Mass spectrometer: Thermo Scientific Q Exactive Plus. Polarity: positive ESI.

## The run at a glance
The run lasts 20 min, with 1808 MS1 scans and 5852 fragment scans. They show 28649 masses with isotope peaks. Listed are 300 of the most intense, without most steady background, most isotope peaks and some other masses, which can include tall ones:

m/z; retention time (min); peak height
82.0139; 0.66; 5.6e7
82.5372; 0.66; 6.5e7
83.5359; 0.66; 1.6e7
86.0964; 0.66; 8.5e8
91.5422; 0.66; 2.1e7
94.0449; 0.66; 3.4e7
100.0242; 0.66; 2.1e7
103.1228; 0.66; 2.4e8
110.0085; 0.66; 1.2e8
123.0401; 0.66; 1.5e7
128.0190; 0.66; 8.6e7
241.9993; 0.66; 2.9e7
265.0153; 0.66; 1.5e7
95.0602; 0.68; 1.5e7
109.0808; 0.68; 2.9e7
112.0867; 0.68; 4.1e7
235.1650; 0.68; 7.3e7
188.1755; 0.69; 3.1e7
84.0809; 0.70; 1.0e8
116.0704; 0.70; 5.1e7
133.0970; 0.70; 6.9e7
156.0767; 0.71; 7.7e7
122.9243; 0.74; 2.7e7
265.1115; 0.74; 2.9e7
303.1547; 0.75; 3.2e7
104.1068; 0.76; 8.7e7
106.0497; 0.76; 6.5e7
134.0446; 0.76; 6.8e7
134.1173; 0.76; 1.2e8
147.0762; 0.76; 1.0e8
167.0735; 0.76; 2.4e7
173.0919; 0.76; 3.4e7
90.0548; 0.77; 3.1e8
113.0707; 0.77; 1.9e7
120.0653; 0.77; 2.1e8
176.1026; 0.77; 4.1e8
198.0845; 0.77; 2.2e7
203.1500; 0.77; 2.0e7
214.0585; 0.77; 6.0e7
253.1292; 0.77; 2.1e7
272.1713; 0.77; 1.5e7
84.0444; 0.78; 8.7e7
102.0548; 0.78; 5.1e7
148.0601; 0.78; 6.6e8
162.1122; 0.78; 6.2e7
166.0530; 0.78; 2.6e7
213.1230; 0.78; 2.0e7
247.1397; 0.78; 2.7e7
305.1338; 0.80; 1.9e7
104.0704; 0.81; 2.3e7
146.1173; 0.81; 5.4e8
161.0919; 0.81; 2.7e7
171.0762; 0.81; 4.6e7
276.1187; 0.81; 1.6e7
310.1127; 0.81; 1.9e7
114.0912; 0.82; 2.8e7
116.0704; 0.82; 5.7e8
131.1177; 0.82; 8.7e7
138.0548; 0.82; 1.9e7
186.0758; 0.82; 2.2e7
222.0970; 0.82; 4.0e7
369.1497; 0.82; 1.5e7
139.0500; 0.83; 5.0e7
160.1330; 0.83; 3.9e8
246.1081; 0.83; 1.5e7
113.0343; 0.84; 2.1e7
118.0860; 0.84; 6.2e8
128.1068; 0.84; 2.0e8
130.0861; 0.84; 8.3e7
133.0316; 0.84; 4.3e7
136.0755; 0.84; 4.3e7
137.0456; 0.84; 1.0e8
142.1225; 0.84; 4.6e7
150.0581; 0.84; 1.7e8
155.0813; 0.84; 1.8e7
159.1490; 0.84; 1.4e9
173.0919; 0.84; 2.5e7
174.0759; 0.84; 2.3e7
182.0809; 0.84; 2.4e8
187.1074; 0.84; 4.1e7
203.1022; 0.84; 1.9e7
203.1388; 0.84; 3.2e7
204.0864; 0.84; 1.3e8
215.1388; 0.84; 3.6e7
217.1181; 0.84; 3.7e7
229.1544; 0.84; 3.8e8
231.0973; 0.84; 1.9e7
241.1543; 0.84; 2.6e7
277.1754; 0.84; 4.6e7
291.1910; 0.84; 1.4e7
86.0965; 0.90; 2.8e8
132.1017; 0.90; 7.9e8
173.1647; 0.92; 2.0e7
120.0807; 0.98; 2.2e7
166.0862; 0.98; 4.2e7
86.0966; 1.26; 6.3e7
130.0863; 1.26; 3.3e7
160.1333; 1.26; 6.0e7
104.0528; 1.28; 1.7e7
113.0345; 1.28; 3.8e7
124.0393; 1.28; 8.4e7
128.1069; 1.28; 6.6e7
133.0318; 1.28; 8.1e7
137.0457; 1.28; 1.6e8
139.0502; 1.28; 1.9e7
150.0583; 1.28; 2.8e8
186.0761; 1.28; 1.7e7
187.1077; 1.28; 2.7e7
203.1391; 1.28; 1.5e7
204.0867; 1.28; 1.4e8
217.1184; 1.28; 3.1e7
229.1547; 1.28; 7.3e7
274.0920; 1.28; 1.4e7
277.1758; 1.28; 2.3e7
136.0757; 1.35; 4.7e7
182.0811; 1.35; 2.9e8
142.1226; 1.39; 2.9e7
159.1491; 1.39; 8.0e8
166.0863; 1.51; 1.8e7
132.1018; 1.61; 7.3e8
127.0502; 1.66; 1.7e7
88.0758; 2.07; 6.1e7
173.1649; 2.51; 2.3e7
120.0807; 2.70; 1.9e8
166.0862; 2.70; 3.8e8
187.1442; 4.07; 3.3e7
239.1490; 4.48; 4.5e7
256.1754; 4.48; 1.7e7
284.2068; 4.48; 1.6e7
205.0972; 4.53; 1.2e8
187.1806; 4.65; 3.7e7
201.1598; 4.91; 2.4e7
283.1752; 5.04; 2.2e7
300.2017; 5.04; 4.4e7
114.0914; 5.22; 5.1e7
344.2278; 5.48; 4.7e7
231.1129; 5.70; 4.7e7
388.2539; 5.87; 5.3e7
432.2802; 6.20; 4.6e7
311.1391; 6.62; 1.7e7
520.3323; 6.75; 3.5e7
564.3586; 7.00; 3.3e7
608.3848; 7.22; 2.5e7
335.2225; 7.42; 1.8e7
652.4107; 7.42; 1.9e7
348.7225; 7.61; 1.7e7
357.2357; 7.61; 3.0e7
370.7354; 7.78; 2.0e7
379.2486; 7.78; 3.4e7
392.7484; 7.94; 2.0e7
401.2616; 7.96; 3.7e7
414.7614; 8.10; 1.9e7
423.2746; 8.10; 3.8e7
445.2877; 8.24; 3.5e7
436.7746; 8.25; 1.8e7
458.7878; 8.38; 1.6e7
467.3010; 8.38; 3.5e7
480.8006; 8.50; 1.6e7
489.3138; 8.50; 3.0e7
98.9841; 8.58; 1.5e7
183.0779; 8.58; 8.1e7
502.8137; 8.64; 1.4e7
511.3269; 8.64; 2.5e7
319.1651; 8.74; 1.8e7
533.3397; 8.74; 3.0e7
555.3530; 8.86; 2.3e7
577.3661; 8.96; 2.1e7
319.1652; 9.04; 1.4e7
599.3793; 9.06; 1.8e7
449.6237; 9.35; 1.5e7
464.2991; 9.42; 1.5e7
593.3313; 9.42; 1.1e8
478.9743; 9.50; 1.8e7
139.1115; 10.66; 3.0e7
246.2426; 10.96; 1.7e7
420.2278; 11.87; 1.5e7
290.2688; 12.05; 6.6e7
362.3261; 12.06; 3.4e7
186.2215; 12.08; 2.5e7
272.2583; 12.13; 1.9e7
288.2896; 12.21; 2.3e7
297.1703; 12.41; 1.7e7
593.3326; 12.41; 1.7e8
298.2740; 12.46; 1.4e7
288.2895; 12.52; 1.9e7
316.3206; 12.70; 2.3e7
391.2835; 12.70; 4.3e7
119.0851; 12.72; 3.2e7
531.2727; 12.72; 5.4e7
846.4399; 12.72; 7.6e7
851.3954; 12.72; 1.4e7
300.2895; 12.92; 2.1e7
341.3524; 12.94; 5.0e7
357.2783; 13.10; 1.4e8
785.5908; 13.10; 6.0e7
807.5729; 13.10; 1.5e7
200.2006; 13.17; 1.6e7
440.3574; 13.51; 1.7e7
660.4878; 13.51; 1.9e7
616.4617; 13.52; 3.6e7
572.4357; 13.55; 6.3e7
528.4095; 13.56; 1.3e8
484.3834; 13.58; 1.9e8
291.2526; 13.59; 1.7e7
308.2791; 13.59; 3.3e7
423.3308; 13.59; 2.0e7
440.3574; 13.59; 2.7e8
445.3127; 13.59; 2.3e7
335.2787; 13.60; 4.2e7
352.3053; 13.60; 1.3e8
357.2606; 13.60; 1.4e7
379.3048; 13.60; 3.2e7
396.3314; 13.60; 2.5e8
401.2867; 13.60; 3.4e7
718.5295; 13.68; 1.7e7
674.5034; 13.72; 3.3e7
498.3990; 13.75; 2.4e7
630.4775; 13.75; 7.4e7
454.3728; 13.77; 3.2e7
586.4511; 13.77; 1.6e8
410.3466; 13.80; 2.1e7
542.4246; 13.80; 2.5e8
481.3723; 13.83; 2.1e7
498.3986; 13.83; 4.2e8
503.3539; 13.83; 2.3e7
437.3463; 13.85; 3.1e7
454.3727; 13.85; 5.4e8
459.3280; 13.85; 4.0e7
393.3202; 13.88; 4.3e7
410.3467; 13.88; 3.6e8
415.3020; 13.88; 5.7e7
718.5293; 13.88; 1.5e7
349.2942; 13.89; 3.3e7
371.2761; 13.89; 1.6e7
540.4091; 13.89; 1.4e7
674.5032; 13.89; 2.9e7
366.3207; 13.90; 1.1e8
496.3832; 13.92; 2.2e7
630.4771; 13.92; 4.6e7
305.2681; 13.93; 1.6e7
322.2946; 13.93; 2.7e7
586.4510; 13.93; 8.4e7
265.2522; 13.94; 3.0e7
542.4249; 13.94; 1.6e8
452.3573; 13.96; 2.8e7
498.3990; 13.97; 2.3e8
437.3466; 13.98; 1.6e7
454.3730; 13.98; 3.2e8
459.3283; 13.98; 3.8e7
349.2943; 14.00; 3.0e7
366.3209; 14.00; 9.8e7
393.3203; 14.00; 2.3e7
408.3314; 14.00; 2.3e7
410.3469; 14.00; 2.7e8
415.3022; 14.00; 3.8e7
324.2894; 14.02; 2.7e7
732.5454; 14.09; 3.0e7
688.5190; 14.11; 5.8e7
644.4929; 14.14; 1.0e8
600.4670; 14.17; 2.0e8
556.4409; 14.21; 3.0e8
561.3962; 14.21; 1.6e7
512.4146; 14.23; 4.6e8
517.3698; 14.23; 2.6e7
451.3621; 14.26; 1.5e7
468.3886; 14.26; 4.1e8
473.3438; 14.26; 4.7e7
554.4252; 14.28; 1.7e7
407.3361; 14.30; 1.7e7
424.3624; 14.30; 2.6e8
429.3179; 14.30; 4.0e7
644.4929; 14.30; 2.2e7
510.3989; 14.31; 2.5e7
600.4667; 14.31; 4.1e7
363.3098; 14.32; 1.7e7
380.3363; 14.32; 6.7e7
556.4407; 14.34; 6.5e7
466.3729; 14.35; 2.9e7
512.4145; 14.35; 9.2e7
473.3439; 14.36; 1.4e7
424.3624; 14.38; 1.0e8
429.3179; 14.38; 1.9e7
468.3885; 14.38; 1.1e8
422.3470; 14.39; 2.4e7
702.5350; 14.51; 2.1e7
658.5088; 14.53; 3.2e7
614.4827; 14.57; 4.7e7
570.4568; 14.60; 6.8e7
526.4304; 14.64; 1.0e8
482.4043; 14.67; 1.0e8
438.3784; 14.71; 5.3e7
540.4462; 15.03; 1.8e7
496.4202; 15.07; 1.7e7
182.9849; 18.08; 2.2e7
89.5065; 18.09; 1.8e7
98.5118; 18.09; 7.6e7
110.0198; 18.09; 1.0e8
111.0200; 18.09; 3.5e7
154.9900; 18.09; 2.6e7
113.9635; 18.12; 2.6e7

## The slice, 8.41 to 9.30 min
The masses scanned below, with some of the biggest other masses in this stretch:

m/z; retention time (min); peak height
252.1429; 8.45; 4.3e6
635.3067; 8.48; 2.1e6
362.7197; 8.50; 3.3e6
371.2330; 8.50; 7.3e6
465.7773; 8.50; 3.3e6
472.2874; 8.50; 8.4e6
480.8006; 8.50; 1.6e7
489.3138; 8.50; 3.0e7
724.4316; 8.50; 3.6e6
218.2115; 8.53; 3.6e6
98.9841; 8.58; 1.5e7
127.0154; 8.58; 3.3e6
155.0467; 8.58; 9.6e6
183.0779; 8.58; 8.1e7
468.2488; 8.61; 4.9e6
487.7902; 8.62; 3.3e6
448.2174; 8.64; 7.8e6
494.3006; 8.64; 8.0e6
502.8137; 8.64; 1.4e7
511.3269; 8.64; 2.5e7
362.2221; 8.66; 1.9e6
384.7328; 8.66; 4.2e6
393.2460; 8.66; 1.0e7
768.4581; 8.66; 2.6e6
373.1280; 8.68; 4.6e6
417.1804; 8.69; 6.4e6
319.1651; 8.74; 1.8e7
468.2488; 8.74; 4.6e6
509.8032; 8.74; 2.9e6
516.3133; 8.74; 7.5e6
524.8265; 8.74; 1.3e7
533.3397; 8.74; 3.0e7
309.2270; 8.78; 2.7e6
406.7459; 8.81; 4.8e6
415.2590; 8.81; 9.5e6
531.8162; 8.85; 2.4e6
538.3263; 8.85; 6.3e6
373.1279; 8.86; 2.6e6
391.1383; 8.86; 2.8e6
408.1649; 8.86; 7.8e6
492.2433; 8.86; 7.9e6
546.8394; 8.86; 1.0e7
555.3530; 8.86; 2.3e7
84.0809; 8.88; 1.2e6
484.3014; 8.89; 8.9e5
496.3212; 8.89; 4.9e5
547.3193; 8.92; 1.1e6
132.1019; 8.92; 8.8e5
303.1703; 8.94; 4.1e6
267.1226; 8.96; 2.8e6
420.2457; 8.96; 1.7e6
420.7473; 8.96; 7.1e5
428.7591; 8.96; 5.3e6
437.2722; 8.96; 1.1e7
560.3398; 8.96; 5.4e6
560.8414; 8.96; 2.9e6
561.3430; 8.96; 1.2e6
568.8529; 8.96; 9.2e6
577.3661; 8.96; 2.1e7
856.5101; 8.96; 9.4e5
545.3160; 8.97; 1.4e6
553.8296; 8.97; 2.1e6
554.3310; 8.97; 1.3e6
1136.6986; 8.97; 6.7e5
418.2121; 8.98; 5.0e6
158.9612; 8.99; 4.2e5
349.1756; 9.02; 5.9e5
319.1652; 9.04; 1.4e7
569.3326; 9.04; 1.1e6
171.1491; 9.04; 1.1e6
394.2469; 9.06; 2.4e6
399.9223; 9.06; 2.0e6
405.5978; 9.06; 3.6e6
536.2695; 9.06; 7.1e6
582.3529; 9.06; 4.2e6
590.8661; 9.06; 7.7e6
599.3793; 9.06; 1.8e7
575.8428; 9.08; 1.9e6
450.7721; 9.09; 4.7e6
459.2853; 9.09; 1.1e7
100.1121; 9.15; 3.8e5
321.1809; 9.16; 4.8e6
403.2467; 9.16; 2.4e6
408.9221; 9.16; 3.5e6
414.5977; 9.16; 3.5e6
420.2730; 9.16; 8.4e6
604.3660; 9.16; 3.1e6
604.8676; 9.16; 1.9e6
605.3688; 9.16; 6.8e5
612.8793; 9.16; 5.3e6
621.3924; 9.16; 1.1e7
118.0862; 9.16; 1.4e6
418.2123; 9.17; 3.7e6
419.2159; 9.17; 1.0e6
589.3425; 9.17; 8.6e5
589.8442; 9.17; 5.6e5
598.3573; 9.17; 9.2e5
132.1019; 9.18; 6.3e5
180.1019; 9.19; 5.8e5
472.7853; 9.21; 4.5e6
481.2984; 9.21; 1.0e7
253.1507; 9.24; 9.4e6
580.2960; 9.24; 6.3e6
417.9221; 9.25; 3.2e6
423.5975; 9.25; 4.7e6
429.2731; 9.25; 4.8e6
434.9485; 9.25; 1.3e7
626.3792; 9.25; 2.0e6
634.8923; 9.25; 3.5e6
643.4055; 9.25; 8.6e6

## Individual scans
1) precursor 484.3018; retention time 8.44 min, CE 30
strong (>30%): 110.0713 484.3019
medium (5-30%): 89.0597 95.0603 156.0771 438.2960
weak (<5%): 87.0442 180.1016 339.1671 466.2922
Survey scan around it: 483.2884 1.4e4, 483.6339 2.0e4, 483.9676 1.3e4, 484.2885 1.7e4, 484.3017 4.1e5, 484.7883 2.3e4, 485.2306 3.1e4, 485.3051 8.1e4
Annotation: Precursor loses H2O to 466.2922, CH2O2 to 438.2960. Ion formula probably C24H42N3O7+. The call may need more than this one scan.

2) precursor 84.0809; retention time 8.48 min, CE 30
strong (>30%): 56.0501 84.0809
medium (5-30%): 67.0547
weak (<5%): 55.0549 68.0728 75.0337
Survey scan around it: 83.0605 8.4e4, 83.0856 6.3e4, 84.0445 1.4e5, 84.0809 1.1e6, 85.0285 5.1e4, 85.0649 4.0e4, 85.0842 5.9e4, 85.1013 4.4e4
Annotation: Composition C5H10N+; not identified further.
Possible structures (probability): Prolinol, OCC1CCCN1 as [M+H-H2O]+ (21%); piperidin-3-ol, OC1CCCNC1 as [M+H-H2O]+ (10%); Tetrahydropyridine, C1=CNCCC1 as [M+H]+ (5%); other (64%)

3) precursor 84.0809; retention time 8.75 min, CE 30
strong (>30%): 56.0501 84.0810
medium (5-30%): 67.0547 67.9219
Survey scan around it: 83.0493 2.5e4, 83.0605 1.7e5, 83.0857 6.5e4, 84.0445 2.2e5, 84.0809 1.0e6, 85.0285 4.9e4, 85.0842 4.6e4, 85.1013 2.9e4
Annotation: Precursor loses NH3 to 67.0547, C2H4 to 56.0501. C5H10N+; most likely C5H9N as [M+H]+. No structure assigned.
Possible structures for C5H9N [M+H]+ (probability): Pentanenitrile, CCCCC#N (33%); 2-ethylidenecyclopropan-1-amine, CC=C1CC1N (6%); 1,2,3,6-Tetrahydropyridine, C1=CCNCC1 (4%); 2-Methylbutyronitrile, CCC(C)C#N (3%); other (54%)

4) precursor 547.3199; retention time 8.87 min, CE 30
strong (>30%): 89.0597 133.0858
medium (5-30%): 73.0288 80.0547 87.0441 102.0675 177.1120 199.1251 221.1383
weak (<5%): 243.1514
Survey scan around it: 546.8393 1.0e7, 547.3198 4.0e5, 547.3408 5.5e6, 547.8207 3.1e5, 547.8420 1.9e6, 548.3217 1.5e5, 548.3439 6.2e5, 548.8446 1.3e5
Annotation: By mass alone: 133.0858 C6H13O3+, 89.0597 C4H9O2+, 87.0441 C4H7O2+, 73.0288 C3H5O2+. Commonly read as 133.0858 (polyethylene glycol unit), 89.0597 (polyethylene glycol unit), though other structures fit. Formula: undetermined. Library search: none. The spectrum may be mixed.

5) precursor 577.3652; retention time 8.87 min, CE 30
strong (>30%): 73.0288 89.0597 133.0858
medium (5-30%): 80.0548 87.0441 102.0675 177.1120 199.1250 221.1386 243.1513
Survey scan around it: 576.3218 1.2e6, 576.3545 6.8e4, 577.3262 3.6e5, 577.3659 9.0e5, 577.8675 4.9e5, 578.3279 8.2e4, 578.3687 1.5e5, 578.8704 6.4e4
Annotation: Likely multiply charged ion. Another ion of the same compound would help confirm this. The spectrum may be mixed.

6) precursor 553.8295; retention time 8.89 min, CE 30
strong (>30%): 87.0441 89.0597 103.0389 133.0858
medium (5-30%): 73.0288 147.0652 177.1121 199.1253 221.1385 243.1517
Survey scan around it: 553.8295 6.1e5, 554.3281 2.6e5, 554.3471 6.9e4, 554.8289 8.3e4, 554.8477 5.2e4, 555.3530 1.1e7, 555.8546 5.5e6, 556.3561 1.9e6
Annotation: By mass alone: 133.0858 C6H13O3+, 103.0389 C4H7O3+, 89.0597 C4H9O2+, 87.0441 C4H7O2+, 73.0288 C3H5O2+. Commonly read as 133.0858 (polyethylene glycol unit), 89.0597 (polyethylene glycol unit), though other structures fit. Formula: undetermined. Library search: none.

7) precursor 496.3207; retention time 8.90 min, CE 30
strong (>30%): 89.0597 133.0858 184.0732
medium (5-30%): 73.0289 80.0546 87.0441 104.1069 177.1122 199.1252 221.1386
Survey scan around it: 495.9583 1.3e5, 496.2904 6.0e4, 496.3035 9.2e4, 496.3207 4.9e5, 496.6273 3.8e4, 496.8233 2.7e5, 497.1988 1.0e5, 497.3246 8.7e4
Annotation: By mass alone: 133.0858 C6H13O3+, 104.1069 C5H14NO+, 89.0597 C4H9O2+, 87.0441 C4H7O2+, 73.0289 C3H5O2+. Commonly read as 133.0858 (polyethylene glycol unit), 104.1069 (choline), 89.0597 (polyethylene glycol unit), though other structures fit. Formula: undetermined. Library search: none. The spectrum may be mixed.

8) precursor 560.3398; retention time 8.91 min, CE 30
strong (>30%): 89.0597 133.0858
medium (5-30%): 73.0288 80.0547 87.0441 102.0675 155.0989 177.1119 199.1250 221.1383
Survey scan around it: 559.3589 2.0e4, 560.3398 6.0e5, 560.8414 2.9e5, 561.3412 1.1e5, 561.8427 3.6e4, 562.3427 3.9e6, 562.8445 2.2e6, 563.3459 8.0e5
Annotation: Likely multiply charged ion. Another ion of the same compound would help confirm this.

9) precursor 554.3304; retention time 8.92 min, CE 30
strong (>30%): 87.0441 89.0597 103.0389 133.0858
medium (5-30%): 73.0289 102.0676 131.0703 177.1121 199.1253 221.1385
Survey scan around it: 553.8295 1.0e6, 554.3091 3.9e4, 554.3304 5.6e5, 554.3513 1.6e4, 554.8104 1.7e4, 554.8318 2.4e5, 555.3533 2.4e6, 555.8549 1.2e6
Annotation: By mass alone: 133.0858 C6H13O3+, 103.0389 C4H7O3+, 89.0597 C4H9O2+, 87.0441 C4H7O2+, 73.0289 C3H5O2+. Commonly read as 133.0858 (polyethylene glycol unit), 89.0597 (polyethylene glycol unit), though other structures fit. Formula candidates: C29H48NO9+, score 0.17. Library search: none. The spectrum may be mixed.

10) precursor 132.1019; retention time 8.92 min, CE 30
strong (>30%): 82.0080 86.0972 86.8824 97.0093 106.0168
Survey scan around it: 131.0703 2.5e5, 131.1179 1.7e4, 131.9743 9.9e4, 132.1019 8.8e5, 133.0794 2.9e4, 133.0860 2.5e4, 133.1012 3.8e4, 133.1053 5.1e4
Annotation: Precursor loses CH2O2 to 86.0972. C6H14NO2+; most likely C6H13NO2 as [M+H]+. No structure assigned. Some main peaks are unassigned, so the spectrum may be mixed.

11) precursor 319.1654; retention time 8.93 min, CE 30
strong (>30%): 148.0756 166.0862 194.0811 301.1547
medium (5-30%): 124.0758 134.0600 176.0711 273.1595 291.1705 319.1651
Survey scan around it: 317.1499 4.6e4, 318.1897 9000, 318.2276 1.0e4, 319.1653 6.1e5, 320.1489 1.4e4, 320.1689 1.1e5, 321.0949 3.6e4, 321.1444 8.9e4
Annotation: Assigned ions: 301.1547 C17H21N2O3+, 194.0811 C10H12NO3+, 166.0862 C9H12NO2+, 148.0756 C9H10NO+. C17H23N2O4+; most likely C17H22N2O4 as [M+H]+. No structure assigned.

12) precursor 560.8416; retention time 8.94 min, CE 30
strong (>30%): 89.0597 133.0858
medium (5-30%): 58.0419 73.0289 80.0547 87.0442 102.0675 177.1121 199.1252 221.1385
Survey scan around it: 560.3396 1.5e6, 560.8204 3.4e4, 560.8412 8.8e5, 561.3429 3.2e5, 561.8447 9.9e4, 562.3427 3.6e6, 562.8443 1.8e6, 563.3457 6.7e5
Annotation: By mass alone: 133.0858 C6H13O3+, 89.0597 C4H9O2+, 87.0442 C4H7O2+, 73.0289 C3H5O2+. Commonly read as 133.0858 (polyethylene glycol unit), 89.0597 (polyethylene glycol unit), though other structures fit. Formula: undetermined. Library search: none. The spectrum may be mixed.

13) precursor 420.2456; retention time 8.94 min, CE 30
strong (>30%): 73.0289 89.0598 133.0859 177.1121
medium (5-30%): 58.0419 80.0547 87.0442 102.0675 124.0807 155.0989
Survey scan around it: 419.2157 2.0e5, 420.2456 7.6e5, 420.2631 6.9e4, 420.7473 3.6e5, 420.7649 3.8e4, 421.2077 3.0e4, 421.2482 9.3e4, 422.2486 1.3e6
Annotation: By mass alone: 133.0859 C6H13O3+, 89.0598 C4H9O2+, 87.0442 C4H7O2+, 73.0289 C3H5O2+. Commonly read as 133.0859 (polyethylene glycol unit), 89.0598 (polyethylene glycol unit), though other structures fit. Formula: undetermined. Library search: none.

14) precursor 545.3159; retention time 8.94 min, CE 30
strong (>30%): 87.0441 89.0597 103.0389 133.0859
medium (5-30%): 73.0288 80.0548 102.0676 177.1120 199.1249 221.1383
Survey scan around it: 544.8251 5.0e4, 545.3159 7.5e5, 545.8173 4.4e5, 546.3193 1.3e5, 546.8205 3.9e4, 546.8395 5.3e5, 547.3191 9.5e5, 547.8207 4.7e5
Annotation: Ion formula probably C24H49O13+. The call may need more than this one scan.
Possible structures for C24H48O13 [M+H]+ (probability): CC(=O)OCCOCCOCCOCCOCCOCCOCCOCCOCCOCCOCCO (in silico) (11%); other (89%)

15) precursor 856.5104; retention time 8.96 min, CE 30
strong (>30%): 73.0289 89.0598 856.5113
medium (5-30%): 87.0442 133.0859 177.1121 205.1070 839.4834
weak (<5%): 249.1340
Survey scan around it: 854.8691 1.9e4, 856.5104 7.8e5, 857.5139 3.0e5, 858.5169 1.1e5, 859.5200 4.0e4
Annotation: Ion formula probably C37H78NO20+.
Possible structures for C37H74O20 [M+NH4]+ (probability): COC(=O)COCCOCCOCCOCCOCCOCCOCCOCCOCCOCCOCCOCCOCCOCCOCCOCCOCCO (27%); O=C(O)CCOCCOCCOCCOCCOCCOCCOCCOCCOCCOCCOCCOCCOCCOCCOCCOCCOCCO (23%); other (50%)

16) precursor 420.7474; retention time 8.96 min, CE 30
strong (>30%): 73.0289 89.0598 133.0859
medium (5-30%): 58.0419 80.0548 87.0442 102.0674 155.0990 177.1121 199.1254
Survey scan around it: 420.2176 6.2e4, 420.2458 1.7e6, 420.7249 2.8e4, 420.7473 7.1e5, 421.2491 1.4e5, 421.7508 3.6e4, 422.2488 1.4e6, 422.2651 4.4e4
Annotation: By mass alone: 133.0859 C6H13O3+, 89.0598 C4H9O2+, 87.0442 C4H7O2+, 73.0289 C3H5O2+. Commonly read as 133.0859 (polyethylene glycol unit), 89.0598 (polyethylene glycol unit), though other structures fit. Formula: undetermined. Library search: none. The spectrum may be mixed.

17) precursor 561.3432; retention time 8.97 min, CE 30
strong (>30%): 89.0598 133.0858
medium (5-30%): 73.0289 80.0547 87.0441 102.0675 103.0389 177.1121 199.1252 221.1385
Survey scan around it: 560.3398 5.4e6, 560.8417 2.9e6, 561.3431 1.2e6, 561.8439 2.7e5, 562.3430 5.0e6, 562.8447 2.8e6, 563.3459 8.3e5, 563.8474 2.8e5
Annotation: By mass alone: 133.0858 C6H13O3+, 103.0389 C4H7O3+, 89.0598 C4H9O2+, 87.0441 C4H7O2+, 73.0289 C3H5O2+. Commonly read as 133.0858 (polyethylene glycol unit), 89.0598 (polyethylene glycol unit), though other structures fit. Formula: undetermined. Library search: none. The spectrum may be mixed.

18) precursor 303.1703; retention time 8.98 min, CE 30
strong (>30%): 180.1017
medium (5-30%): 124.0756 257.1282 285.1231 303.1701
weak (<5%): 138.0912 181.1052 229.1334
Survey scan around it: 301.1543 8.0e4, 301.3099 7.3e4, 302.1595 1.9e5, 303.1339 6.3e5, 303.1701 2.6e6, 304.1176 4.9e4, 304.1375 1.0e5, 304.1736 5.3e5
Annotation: Assigned product ions: 257.1282 C15H17N2O2+, 180.1017 C10H14NO2+, 124.0756 C7H10NO+. Ion formula probably C17H23N2O3+.

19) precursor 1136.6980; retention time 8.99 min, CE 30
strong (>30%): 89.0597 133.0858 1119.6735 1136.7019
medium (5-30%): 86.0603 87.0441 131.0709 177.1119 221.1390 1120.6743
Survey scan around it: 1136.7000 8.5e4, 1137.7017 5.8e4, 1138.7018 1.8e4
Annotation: Precursor loses NH3 to 1119.6735. [M+NH4]+ of C50H102O26; best candidate, uncertain: OCCOCCOCCOCCOCCOCCOCCOCCOCCOCCOCCOCCOCCOCCOCCOCCOCCOCCOCCOCCOCCOCCOCCOCCOCCO.
Possible structures for C50H102O26 [M+NH4]+ (probability): OCCOCCOCCOCCOCCOCCOCCOCCOCCOCCOCCOCCOCCOCCOCCOCCOCCOCCOCCOCCOCCOCCOCCOCCOCCO (63%); other (37%)

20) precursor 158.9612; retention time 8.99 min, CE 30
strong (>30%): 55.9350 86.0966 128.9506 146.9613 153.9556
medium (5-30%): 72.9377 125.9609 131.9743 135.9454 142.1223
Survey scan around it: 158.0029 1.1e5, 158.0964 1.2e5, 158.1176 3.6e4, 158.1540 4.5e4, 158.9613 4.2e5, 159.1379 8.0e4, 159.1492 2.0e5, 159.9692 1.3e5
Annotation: Likely inorganic or metal-containing ion.

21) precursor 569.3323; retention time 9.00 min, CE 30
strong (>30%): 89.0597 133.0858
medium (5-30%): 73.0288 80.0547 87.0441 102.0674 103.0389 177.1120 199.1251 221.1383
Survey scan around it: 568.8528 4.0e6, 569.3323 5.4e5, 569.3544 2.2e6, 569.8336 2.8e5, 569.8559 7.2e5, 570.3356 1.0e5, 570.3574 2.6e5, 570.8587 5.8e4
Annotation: By mass alone: 133.0858 C6H13O3+, 103.0389 C4H7O3+, 89.0597 C4H9O2+, 87.0441 C4H7O2+, 73.0288 C3H5O2+. Commonly read as 133.0858 (polyethylene glycol unit), 89.0597 (polyethylene glycol unit), though other structures fit. Formula: undetermined. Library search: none. The spectrum may be mixed.

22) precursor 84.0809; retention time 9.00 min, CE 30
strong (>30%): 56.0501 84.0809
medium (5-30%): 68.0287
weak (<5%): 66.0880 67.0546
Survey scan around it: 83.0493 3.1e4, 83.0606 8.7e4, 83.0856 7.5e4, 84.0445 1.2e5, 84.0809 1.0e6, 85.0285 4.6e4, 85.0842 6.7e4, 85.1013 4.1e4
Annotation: Composition C5H10N+; not identified further.
Possible structures for C5H9N [M+H]+ (probability): 1,2,3,6-Tetrahydropyridine, C1=CCNCC1 (14%); 2-ethylidenecyclopropan-1-amine, CC=C1CC1N (9%); 2-Methylbutyronitrile, CCC(C)C#N (8%); other (69%)

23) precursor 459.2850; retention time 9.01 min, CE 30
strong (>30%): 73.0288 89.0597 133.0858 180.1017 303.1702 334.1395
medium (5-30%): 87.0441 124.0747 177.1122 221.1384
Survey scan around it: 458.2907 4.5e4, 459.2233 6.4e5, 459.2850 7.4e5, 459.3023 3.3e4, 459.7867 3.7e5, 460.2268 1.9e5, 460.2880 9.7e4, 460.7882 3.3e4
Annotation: Likely multiply charged ion. Another ion of the same compound would help confirm this. The spectrum may be mixed.

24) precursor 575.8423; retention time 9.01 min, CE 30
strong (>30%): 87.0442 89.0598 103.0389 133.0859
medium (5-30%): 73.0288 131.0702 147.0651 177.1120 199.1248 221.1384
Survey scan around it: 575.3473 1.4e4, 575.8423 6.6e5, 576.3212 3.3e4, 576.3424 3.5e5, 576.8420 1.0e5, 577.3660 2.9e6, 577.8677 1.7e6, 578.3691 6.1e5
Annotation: By mass alone: 133.0859 C6H13O3+, 103.0389 C4H7O3+, 89.0598 C4H9O2+, 87.0442 C4H7O2+, 73.0288 C3H5O2+. Commonly read as 133.0859 (polyethylene glycol unit), 89.0598 (polyethylene glycol unit), though other structures fit. Formula: undetermined. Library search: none.

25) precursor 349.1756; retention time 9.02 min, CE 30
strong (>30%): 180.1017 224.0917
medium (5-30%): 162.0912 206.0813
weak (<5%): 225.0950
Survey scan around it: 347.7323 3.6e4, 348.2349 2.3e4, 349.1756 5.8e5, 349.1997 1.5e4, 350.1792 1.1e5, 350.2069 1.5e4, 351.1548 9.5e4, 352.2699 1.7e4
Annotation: Ion formula probably C18H25N2O5+. Another ion of the same compound would help confirm this.

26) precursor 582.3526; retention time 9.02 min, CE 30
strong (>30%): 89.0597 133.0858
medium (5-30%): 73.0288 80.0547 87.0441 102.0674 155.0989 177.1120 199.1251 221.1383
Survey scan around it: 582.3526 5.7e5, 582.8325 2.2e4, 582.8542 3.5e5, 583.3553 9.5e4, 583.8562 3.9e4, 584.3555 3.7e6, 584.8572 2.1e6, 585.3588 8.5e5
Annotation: Likely multiply charged ion. Another ion of the same compound would help confirm this.

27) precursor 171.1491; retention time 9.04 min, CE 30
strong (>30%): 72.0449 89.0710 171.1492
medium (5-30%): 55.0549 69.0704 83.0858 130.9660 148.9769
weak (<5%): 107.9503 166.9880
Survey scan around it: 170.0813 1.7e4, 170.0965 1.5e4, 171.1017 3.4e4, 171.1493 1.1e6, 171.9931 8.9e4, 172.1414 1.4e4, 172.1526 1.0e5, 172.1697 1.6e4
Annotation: Fragment formulas: 89.0710 C3H9N2O+, 83.0858 C6H11+, 72.0449 C3H6NO+, 69.0704 C5H9+. C9H19N2O+; most likely C9H18N2O as [M+H]+. No structure assigned.
Possible structures for C9H18N2O [M+H]+ (probability): 3-Cyclohexyl-1,1-dimethylurea, CN(C)C(=O)NC1CCCCC1 (28%); other (72%)

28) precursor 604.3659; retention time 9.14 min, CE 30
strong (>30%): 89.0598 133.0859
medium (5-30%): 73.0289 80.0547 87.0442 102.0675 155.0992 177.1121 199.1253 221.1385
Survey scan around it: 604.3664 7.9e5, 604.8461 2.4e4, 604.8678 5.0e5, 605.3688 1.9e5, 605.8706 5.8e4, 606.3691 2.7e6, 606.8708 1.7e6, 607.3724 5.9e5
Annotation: By mass alone: 133.0859 C6H13O3+, 89.0598 C4H9O2+, 87.0442 C4H7O2+, 73.0289 C3H5O2+. Commonly read as 133.0859 (polyethylene glycol unit), 89.0598 (polyethylene glycol unit), though other structures fit. Formula: undetermined. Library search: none.

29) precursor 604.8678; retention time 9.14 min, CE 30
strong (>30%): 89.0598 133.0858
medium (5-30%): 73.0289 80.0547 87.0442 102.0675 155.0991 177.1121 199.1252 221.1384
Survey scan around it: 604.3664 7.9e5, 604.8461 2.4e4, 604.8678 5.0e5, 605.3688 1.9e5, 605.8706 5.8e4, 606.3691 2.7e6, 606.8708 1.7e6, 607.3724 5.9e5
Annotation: By mass alone: 133.0858 C6H13O3+, 89.0598 C4H9O2+, 87.0442 C4H7O2+, 73.0289 C3H5O2+. Commonly read as 133.0858 (polyethylene glycol unit), 89.0598 (polyethylene glycol unit), though other structures fit. Formula: undetermined. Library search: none. The spectrum may be mixed.

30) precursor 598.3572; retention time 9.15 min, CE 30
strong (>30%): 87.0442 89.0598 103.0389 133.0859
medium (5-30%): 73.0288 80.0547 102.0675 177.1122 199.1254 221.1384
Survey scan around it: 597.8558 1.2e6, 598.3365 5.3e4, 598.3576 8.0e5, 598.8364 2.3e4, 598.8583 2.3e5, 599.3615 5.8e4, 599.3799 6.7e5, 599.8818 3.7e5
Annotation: Ion formula probably C31H52NO10+. The call may need more than this one scan. The spectrum may be mixed.
Possible structures for C31H48O10 [M+NH4]+ (probability): CC(C)(c1ccc(OCCOCCOCCOCCO)cc1)c1ccc(OCCOCCOCCOCCO)cc1 (24%); CCC(c1ccc(OCCOCCOCCOCCO)cc1)c1ccc(OCCOCCOCCOCCO)cc1 (5%); other (71%)

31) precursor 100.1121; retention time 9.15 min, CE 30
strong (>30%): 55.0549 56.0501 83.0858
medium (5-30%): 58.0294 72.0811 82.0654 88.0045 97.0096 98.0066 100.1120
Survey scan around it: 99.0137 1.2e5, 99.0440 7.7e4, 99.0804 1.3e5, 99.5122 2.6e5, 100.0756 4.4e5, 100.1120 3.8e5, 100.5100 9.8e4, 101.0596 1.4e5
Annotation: Precursor loses NH3 to 83.0858, C2H7N to 55.0549. Ion formula probably C6H14N+. The call may need more than this one scan. The spectrum may be mixed.
Possible structures for C6H13N [M+H]+ (probability): Cyclohexylamine, NC1CCCCC1 (42%); other (58%)

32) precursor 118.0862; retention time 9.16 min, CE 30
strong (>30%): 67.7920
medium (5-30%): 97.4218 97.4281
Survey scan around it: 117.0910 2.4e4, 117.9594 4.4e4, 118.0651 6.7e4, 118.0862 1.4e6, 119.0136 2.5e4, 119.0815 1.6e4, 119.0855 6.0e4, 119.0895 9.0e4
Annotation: Ion formula probably C5H12NO2+. A better scan would help confirm this. Some main peaks are unassigned, so the spectrum may be mixed.

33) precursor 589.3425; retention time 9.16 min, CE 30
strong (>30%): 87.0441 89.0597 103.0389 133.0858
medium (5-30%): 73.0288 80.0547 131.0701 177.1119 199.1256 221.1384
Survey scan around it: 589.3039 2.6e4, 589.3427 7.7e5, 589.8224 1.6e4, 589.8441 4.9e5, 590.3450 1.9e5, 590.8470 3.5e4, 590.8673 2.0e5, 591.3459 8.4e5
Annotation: Fragments: 133.0858 C6H13O3+, 103.0389 C4H7O3+, 89.0597 C4H9O2+, 87.0441 C4H7O2+. C26H53O14+; most likely C26H52O14 as [M+H]+. No structure assigned.

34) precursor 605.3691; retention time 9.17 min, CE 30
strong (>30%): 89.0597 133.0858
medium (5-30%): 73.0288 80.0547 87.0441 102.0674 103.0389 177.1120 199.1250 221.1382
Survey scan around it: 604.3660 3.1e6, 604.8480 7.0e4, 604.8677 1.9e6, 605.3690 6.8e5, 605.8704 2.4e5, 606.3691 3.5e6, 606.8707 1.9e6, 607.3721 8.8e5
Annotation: By mass alone: 133.0858 C6H13O3+, 103.0389 C4H7O3+, 89.0597 C4H9O2+, 87.0441 C4H7O2+, 73.0288 C3H5O2+. Commonly read as 133.0858 (polyethylene glycol unit), 89.0597 (polyethylene glycol unit), though other structures fit. Formula: undetermined. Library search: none. The spectrum may be mixed.

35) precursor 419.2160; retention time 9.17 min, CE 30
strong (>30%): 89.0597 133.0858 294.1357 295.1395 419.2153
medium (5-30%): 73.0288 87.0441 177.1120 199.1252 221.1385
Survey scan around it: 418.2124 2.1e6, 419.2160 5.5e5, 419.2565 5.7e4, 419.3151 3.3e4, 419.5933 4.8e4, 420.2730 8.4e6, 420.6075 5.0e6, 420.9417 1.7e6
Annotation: By mass alone: 133.0858 C6H13O3+, 89.0597 C4H9O2+, 87.0441 C4H7O2+, 73.0288 C3H5O2+. Commonly read as 133.0858 (polyethylene glycol unit), 89.0597 (polyethylene glycol unit), though other structures fit. Formula: undetermined. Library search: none.

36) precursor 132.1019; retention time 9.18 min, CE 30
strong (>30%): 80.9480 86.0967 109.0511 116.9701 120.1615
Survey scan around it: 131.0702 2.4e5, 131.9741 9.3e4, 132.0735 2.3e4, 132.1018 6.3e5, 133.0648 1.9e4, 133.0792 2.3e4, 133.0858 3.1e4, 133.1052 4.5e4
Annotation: Precursor loses CH2O2 to 86.0967. C6H14NO2+; most likely C6H13NO2 as [M+H]+. No structure assigned. Some main peaks are unassigned, so the spectrum may be mixed.

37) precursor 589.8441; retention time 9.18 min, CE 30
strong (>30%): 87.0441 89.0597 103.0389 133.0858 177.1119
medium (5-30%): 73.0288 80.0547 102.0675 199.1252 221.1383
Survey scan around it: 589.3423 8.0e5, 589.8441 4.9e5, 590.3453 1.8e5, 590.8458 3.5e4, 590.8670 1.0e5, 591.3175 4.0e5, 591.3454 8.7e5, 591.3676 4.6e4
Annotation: By mass alone: 133.0858 C6H13O3+, 103.0389 C4H7O3+, 89.0597 C4H9O2+, 87.0441 C4H7O2+, 73.0288 C3H5O2+. Commonly read as 133.0858 (polyethylene glycol unit), 89.0597 (polyethylene glycol unit), though other structures fit. Formula: undetermined. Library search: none. The spectrum may be mixed.

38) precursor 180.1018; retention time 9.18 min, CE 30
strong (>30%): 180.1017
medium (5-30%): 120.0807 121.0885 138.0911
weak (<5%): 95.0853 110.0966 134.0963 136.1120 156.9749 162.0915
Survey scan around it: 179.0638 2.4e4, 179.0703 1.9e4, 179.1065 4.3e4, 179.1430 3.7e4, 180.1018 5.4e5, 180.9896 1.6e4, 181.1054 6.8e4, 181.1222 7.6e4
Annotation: Composition C10H14NO2+; not identified further.

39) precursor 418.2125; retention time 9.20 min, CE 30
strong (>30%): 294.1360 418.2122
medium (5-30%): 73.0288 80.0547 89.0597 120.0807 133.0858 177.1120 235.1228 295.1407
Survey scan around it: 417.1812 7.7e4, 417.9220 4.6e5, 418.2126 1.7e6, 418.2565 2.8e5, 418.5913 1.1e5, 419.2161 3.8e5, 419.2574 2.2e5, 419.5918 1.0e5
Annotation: By mass alone: 133.0858 C6H13O3+, 120.0807 C8H10N+, 89.0597 C4H9O2+, 73.0288 C3H5O2+. Commonly read as 89.0597 (polyethylene glycol unit), though other structures fit. Formula: undetermined. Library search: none.

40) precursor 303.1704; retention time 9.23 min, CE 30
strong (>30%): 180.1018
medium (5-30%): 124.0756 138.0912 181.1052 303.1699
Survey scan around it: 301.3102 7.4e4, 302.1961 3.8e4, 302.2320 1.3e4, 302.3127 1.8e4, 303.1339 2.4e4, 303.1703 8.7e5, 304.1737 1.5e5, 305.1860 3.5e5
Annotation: Ion formula probably C17H23N2O3+.

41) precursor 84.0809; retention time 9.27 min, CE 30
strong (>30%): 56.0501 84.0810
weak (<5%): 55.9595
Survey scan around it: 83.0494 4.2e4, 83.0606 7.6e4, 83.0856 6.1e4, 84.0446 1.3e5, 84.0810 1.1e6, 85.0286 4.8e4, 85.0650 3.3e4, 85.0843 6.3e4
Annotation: Composition C5H10N+; not identified further.
Possible structures for C5H9N [M+H]+ (probability): Pentanenitrile, CCCCC#N (10%); 2-Methylbutyronitrile, CCC(C)C#N (5%); other (85%)

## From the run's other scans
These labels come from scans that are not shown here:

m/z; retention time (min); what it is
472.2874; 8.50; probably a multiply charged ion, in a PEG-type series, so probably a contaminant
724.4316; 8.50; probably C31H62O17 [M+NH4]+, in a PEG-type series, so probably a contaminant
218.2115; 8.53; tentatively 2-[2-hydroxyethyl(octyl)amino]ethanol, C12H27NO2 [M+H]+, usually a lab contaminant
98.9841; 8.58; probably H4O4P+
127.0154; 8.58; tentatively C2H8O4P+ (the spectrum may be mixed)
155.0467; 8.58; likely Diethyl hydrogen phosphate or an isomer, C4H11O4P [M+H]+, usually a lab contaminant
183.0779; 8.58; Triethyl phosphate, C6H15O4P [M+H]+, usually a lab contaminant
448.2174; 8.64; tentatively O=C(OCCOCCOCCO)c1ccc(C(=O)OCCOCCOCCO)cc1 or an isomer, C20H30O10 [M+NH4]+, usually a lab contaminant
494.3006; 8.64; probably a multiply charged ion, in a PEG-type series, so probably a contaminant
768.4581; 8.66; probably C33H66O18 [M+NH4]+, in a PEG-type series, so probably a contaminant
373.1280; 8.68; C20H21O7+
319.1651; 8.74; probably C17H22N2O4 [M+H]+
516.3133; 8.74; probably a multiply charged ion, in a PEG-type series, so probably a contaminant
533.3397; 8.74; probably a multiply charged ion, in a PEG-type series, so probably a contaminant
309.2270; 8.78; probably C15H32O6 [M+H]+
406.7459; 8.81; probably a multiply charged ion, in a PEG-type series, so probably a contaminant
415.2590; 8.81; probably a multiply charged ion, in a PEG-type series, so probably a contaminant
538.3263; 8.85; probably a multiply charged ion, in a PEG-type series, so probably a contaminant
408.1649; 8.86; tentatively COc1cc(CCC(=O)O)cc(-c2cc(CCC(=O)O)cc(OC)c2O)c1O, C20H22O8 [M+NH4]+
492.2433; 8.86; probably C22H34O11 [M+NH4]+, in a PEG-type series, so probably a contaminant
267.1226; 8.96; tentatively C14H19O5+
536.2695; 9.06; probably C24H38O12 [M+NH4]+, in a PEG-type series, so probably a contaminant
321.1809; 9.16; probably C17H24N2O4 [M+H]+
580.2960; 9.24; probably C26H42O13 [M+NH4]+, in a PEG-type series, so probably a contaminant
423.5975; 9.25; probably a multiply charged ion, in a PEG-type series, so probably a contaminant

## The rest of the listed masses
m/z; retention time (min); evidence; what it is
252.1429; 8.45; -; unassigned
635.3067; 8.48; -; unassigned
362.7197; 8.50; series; likely an ethoxylated polymer, in a series with steps of C2H4O
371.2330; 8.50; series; likely an ethoxylated polymer, in a series with steps of C2H4O
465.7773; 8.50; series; likely an ethoxylated polymer, in a series with steps of C2H4O
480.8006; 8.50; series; likely an ethoxylated polymer, in a series with steps of C2H4O
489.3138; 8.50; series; likely an ethoxylated polymer, in a series with steps of C2H4O
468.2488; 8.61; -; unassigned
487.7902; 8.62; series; likely an ethoxylated polymer, in a series with steps of C2H4O
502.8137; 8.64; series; likely an ethoxylated polymer, in a series with steps of C2H4O
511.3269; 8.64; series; likely an ethoxylated polymer, in a series with steps of C2H4O
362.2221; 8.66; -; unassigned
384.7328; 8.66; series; likely an ethoxylated polymer, in a series with steps of C2H4O
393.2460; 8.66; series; likely an ethoxylated polymer, in a series with steps of C2H4O
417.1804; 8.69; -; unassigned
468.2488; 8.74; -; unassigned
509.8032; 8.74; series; likely an ethoxylated polymer, in a series with steps of C2H4O
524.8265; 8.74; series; likely an ethoxylated polymer, in a series with steps of C2H4O
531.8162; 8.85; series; likely an ethoxylated polymer, in a series with steps of C2H4O
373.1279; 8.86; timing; probably [M+H-H2O]+ of the molecule that gives 408.1649 (C20H22O8)
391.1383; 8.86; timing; probably [M+H]+ of the molecule that gives 408.1649 (C20H22O8)
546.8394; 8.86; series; likely an ethoxylated polymer, in a series with steps of C2H4O
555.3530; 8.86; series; likely an ethoxylated polymer, in a series with steps of C2H4O
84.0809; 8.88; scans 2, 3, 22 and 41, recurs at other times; probably C5H9N [M+H]+ (perhaps background, or a peak's tail)
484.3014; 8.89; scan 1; tentatively C24H42N3O7+
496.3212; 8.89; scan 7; unassigned
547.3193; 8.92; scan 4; unassigned
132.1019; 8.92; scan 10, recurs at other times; probably C6H13NO2 [M+H]+ (the spectrum may be mixed) (perhaps background, or a peak's tail)
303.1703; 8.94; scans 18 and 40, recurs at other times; tentatively C17H23N2O3+ (perhaps background, or a peak's tail)
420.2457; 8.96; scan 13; unassigned
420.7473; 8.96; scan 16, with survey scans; probably an isotope peak of 420.2457
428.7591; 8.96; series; likely an ethoxylated polymer, in a series with steps of C2H4O
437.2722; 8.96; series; likely an ethoxylated polymer, in a series with steps of C2H4O
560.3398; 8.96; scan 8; probably a multiply charged ion, in a PEG-type series, so probably a contaminant
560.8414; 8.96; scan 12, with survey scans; probably an isotope peak of 560.3398
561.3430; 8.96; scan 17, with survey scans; probably an isotope peak of 560.3398
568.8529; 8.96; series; likely an ethoxylated polymer, in a series with steps of C2H4O
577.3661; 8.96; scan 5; probably a multiply charged ion, in a PEG-type series, so probably a contaminant
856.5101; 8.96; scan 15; tentatively C37H78NO20+
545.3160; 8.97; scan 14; tentatively C24H49O13+
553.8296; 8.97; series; likely an ethoxylated polymer, in a series with steps of C2H4O
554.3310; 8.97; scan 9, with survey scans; probably an isotope peak of 553.8296
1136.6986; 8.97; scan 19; tentatively OCCOCCOCCOCCOCCOCCOCCOCCOCCOCCOCCOCCOCCOCCOCCOCCOCCOCCOCCOCCOCCOCCOCCOCCOCCO, C50H102O26 [M+NH4]+, usually a lab contaminant
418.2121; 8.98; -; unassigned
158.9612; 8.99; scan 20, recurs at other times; probably an inorganic or metal-containing ion (perhaps background, or a peak's tail)
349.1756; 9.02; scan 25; tentatively C18H25N2O5+
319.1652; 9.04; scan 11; probably C17H22N2O4 [M+H]+
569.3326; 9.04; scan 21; unassigned
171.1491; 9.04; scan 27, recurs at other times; probably C9H18N2O [M+H]+ (perhaps background, or a peak's tail)
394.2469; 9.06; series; likely an ethoxylated polymer, in a series with steps of C2H4O
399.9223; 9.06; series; likely an ethoxylated polymer, in a series with steps of C2H4O
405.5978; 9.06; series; likely an ethoxylated polymer, in a series with steps of C2H4O
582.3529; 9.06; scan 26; probably a multiply charged ion, in a PEG-type series, so probably a contaminant
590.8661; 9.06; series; likely an ethoxylated polymer, in a series with steps of C2H4O
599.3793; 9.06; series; likely an ethoxylated polymer, in a series with steps of C2H4O
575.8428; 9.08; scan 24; unassigned
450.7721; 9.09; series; likely an ethoxylated polymer, in a series with steps of C2H4O
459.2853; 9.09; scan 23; probably a multiply charged ion, in a PEG-type series, so probably a contaminant
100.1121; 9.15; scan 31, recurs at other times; tentatively C6H14N+ (the spectrum may be mixed) (perhaps background, or a peak's tail)
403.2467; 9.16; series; likely an ethoxylated polymer, in a series with steps of C2H4O
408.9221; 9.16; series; likely an ethoxylated polymer, in a series with steps of C2H4O
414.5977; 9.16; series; likely an ethoxylated polymer, in a series with steps of C2H4O
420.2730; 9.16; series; likely an ethoxylated polymer, in a series with steps of C2H4O
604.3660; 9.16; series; likely an ethoxylated polymer, in a series with steps of C2H4O
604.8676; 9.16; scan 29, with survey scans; probably an isotope peak of 604.3660
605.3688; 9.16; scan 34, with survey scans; probably an isotope peak of 604.3660
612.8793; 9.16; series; likely an ethoxylated polymer, in a series with steps of C2H4O
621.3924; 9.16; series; likely an ethoxylated polymer, in a series with steps of C2H4O
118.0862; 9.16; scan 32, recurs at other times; tentatively C5H12NO2+ (the spectrum may be mixed) (perhaps background, or a peak's tail)
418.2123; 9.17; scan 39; unassigned
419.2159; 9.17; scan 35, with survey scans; probably an isotope peak of 418.2123
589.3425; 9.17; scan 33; probably C26H52O14 [M+H]+
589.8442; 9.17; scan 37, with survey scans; probably an isotope peak of 589.3425
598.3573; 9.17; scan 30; tentatively C31H52NO10+ (the spectrum may be mixed)
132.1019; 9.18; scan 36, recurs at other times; probably C6H13NO2 [M+H]+ (the spectrum may be mixed) (perhaps background, or a peak's tail)
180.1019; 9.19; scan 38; C10H14NO2+
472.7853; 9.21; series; likely an ethoxylated polymer, in a series with steps of C2H4O
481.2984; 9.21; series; likely an ethoxylated polymer, in a series with steps of C2H4O
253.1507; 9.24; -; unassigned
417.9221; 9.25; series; likely an ethoxylated polymer, in a series with steps of C2H4O
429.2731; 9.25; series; likely an ethoxylated polymer, in a series with steps of C2H4O
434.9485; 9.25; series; likely an ethoxylated polymer, in a series with steps of C2H4O
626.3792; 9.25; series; likely an ethoxylated polymer, in a series with steps of C2H4O
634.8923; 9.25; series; likely an ethoxylated polymer, in a series with steps of C2H4O
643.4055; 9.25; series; likely an ethoxylated polymer, in a series with steps of C2H4O

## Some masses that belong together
- At 8.86 min, 3 masses probably come from one molecule, tentatively COc1cc(CCC(=O)O)cc(-c2cc(CCC(=O)O)cc(OC)c2O)c1O (C20H22O8): 408.1649 [M+NH4]+, 391.1383 [M+H]+ and 373.1279 [M+H-H2O]+.